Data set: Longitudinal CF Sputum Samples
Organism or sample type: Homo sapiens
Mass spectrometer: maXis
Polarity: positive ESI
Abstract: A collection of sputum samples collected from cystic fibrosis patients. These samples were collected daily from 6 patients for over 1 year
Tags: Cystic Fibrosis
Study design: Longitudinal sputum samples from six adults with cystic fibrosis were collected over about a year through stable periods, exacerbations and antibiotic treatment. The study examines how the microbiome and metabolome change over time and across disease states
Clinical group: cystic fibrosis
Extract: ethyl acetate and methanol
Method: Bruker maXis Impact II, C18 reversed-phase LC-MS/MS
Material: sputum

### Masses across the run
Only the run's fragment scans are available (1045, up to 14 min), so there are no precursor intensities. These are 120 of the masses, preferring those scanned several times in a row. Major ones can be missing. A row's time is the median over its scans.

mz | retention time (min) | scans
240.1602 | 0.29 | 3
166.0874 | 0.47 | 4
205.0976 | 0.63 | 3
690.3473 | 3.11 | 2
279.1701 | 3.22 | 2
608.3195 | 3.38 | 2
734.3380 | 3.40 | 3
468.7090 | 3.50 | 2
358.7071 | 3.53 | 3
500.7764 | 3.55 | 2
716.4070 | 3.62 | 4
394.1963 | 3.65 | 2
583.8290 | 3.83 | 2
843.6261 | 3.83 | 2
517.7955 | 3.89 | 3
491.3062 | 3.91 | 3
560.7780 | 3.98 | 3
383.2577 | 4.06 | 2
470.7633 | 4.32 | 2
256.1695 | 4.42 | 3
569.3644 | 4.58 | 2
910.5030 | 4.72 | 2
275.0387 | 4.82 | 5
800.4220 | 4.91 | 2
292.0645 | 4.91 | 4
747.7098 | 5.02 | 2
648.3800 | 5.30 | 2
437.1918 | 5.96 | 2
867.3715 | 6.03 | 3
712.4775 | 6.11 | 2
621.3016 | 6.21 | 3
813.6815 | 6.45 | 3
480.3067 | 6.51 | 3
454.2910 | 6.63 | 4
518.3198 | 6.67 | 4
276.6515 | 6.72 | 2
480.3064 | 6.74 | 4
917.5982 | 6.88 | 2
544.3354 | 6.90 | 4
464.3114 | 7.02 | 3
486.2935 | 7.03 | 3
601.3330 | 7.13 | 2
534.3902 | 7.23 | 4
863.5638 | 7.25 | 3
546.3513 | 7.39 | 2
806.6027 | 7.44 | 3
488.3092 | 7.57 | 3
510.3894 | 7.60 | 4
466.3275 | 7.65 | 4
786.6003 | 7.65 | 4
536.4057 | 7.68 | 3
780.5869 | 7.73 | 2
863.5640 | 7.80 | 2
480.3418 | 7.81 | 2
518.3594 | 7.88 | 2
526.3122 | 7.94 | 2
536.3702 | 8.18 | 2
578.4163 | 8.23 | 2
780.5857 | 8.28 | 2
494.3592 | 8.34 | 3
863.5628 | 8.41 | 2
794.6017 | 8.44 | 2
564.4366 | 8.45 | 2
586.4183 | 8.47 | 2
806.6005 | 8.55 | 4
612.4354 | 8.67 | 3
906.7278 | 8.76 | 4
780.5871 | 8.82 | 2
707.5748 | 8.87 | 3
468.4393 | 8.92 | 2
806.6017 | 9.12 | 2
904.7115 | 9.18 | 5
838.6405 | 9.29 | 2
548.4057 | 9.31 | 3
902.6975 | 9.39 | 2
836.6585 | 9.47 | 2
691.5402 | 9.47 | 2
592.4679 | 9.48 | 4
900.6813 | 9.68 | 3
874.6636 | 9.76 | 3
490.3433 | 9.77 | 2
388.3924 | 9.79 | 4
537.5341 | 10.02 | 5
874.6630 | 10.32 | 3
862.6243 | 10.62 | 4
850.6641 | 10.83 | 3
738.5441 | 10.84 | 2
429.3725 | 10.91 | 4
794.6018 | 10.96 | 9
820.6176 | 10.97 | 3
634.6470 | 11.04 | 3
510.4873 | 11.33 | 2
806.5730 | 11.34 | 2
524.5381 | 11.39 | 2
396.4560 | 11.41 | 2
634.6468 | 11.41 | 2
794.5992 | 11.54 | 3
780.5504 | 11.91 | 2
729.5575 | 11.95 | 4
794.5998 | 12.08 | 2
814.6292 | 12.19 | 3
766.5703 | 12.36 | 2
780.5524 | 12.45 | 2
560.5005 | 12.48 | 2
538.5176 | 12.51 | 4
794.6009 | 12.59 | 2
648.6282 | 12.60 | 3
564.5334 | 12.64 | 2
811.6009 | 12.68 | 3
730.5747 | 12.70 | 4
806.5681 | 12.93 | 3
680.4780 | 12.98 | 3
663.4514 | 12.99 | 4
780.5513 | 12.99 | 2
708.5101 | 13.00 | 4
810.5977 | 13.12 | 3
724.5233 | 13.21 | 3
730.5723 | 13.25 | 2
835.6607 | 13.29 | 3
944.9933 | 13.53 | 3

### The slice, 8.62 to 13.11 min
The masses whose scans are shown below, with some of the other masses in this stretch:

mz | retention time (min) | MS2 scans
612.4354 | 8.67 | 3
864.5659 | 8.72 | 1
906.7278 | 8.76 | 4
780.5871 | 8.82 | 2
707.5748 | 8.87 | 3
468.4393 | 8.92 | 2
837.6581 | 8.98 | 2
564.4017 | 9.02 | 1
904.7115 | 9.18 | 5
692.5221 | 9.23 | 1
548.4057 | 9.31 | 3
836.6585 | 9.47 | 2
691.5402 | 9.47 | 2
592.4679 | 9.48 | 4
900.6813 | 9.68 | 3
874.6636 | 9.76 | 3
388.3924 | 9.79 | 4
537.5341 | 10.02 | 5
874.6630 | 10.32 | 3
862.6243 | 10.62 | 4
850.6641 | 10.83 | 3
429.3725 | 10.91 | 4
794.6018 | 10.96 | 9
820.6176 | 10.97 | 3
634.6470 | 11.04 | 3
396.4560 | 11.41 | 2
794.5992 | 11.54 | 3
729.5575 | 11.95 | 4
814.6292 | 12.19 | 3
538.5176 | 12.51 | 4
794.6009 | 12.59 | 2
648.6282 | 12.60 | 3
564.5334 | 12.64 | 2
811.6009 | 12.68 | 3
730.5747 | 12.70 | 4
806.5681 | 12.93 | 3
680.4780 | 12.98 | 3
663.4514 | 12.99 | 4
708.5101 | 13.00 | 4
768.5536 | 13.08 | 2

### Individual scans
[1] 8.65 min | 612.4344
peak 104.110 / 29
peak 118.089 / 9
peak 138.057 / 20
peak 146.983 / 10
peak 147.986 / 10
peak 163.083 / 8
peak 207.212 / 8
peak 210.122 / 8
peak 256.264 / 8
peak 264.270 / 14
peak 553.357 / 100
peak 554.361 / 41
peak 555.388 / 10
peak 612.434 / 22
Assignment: Composition C32H64NNaO6P+; not identified further. This ion alone may not settle the call. Much of the strong signal is not assigned to this ion.

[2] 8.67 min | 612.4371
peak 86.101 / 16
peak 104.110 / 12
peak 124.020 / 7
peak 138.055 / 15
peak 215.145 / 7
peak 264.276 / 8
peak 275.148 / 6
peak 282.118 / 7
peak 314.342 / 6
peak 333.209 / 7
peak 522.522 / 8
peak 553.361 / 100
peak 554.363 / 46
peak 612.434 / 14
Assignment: Composition C32H64NNaO6P+; not identified further. This ion alone may not settle the call.

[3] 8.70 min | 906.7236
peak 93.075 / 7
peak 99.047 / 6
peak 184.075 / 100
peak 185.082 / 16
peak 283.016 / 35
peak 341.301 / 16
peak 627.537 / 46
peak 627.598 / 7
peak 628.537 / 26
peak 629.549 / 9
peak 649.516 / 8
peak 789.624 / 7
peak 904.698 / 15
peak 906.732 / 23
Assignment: Likely formula C54H100NO7P ([M+H]+, ion C54H101NO7P+). A better scan would help confirm this. (p = 0.79).
Peak assignments: 185.082 C9H13O4+; 627.537 C41H71O4+; 628.537 C40H70NO4+; 649.516 C36H74O7P+; 789.624 C48H86O6P+; 906.732 C54H101NO7P+ precursor

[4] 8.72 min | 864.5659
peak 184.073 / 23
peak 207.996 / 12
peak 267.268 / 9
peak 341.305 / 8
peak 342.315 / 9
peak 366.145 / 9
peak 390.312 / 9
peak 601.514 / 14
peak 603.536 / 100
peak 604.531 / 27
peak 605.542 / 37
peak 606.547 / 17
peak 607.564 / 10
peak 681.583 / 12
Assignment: A weak lead: PI 36:2, C45H83O13P, [M+H]+. What was isolated is the M+1 isotope of that ion. (p = 0.66)

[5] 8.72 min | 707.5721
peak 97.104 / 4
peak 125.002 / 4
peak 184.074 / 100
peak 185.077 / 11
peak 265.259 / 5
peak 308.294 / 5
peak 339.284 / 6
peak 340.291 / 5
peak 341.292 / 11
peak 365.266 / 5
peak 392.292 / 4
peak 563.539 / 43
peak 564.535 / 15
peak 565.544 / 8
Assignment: Best ion formula, uncertain: C38H80N2O7P+. This ion alone may not settle the call. (p = 0.54).
Peak assignments: 125.002 C2H6O4P+

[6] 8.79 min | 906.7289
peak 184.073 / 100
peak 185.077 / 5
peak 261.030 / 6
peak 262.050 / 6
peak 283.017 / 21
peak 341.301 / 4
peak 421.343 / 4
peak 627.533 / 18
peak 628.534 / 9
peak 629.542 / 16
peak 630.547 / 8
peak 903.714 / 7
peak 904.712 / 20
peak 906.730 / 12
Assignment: Best ion formula, uncertain: C54H101NO7P+. (p = 0.74).
Peak assignments: 628.534 C40H70NO4+; 630.547 C40H72NO4+; 906.730 C54H101NO7P+ precursor

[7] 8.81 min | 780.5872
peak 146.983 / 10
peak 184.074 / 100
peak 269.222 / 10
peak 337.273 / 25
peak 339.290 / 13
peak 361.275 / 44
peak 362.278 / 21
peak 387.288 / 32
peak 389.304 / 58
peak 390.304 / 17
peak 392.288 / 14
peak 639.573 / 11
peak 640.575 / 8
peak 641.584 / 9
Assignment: Best ion formula, uncertain: C45H83NO7P+. (p = 0.89). Class: Glycerophospholipids.
Peak assignments: 337.273 C21H37O3+; 339.290 C21H39O3+; 361.275 C23H37O3+; 389.304 C25H41O3+; 390.304 C24H40NO3+; 639.573 C43H75O3+

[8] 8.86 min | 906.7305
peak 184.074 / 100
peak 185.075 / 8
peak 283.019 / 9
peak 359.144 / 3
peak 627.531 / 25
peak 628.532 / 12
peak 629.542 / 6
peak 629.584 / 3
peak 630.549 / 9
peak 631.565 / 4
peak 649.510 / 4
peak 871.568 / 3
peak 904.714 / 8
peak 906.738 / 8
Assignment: Likely formula C54H100NO7P ([M+H]+, ion C54H101NO7P+). A better scan would help confirm this. (p = 0.80).
Peak assignments: 630.549 C40H72NO4+; 906.738 C54H101NO7P+ precursor

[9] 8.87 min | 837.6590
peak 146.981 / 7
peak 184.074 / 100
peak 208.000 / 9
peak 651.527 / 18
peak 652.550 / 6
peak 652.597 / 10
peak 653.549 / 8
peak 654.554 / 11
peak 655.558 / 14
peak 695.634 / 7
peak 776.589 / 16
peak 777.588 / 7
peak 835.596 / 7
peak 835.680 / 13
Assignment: Best ion formula, uncertain: C49H91NO7P+.

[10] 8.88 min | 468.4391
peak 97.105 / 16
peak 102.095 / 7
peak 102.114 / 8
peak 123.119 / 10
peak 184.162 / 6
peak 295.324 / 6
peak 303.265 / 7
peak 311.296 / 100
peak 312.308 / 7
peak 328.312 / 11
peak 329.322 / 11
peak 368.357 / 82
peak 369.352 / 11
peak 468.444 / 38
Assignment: Best ion formula, uncertain: C29H58NO3+. (p = 0.74).
Peak assignments: 311.296 C20H39O2+; 368.357 C23H46NO2+; 369.352 C27H45+; 468.444 C29H58NO3+ precursor

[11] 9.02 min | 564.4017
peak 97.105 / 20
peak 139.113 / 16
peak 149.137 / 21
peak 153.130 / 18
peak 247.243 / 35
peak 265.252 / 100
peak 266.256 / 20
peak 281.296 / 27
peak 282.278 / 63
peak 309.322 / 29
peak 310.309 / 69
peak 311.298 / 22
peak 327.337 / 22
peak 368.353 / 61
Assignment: Fragments with one fitting formula: 153.130 C10H17O+.

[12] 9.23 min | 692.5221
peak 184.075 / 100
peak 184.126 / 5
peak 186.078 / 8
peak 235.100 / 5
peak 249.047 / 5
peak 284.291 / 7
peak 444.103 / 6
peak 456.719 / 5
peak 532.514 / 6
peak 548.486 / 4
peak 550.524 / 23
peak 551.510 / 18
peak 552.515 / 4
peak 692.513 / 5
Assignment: Best ion formula, uncertain: C37H75NO8P+. (p = 0.72).
Peak assignments: 532.514 C35H66NO2+; 548.486 C31H67NO4P+; 550.524 C35H68NO3+; 551.510 C35H67O4+

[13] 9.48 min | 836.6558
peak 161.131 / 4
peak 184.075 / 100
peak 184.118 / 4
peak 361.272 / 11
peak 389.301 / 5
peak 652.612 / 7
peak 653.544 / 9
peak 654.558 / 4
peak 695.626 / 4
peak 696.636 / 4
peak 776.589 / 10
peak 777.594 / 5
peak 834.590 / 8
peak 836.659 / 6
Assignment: Best ion formula, uncertain: C49H91NO7P+.
Peak assignments: 654.558 C39H77NO4P+; 836.659 C49H91NO7P+ precursor

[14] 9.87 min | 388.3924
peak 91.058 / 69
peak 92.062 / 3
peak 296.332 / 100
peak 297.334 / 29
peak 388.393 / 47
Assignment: [M]+ of C27H50N; probably N-Benzyldimethylstearyl ammonium, CCCCCCCCCCCCCCCCCC[N+](C)(C)Cc1ccccc1 or a near isomer. (p = 0.77). Class: Benzene and substituted derivatives. A better scan would help confirm this.
Peak assignments: 296.332 C20H42N+ (loss of C7H8); 388.393 C27H50N+ precursor

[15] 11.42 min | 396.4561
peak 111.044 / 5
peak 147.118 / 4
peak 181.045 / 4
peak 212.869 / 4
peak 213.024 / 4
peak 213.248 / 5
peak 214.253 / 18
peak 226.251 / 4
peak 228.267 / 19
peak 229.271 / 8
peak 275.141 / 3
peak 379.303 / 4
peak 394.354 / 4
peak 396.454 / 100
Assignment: Fragments with one fitting formula: 147.118 C11H15+.

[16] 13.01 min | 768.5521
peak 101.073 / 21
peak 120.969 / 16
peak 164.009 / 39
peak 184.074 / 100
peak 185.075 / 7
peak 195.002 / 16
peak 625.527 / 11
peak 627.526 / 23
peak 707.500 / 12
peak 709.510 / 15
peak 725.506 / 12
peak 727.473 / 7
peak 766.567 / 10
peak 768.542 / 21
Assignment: Best ion formula, uncertain: C43H79NO8P+. (p = 0.83). Class: Glycerophospholipids.
Peak assignments: 120.969 C2H2O4P+; 625.527 C41H69O4+; 707.500 C41H72O7P+ (loss of C2H7NO)

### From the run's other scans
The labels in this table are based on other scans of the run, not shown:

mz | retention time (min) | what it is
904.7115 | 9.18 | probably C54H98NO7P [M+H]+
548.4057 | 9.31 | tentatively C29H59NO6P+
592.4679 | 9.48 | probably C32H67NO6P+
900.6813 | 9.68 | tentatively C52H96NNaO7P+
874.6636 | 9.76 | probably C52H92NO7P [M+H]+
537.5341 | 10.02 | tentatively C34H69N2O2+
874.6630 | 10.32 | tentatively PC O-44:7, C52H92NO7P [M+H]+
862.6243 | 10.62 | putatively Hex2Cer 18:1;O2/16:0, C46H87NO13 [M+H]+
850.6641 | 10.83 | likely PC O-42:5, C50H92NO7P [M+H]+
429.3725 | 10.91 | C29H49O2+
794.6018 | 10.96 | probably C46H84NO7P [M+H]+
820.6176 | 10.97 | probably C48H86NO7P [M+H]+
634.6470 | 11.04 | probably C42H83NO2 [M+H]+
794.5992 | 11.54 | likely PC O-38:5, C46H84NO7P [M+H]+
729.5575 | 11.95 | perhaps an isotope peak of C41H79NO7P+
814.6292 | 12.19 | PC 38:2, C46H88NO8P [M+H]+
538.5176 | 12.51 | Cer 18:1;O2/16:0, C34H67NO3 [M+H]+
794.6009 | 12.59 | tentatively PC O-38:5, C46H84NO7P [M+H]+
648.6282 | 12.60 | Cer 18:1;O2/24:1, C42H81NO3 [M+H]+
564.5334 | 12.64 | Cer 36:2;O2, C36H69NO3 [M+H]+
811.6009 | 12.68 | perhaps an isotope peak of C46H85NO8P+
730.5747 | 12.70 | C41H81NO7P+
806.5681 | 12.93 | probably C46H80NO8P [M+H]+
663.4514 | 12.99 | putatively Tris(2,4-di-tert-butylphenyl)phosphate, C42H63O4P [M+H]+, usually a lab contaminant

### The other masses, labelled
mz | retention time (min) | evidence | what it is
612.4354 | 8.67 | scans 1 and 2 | probably C32H64NNaO6P+ (the spectrum may be mixed)
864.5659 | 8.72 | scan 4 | perhaps an isotope peak of C45H84O13P+
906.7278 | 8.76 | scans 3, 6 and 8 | probably C54H100NO7P [M+H]+
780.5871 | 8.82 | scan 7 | tentatively C45H83NO7P+
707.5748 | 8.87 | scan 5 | tentatively C38H80N2O7P+
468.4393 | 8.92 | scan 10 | tentatively C29H58NO3+
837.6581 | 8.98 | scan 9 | perhaps an isotope peak of C49H91NO7P+
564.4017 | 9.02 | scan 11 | unassigned
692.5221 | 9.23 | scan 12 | tentatively C37H75NO8P+
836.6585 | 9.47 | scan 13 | tentatively C49H91NO7P+
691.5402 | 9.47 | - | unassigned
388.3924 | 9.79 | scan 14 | likely N-Benzyldimethylstearyl ammonium or an isomer, C27H50N [M]+, usually a lab contaminant
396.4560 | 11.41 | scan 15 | unassigned
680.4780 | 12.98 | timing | probably [M+NH4]+ of the molecule that gives 663.4514 (putatively Tris(2,4-di-tert-butylphenyl)phosphate), usually a lab contaminant
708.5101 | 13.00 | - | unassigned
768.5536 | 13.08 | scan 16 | tentatively C43H79NO8P+

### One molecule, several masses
- At 12.99 min, 2 masses probably come from one molecule, putatively Tris(2,4-di-tert-butylphenyl)phosphate (C42H63O4P), usually a lab contaminant: 663.4514 [M+H]+ and 680.4780 [M+NH4]+.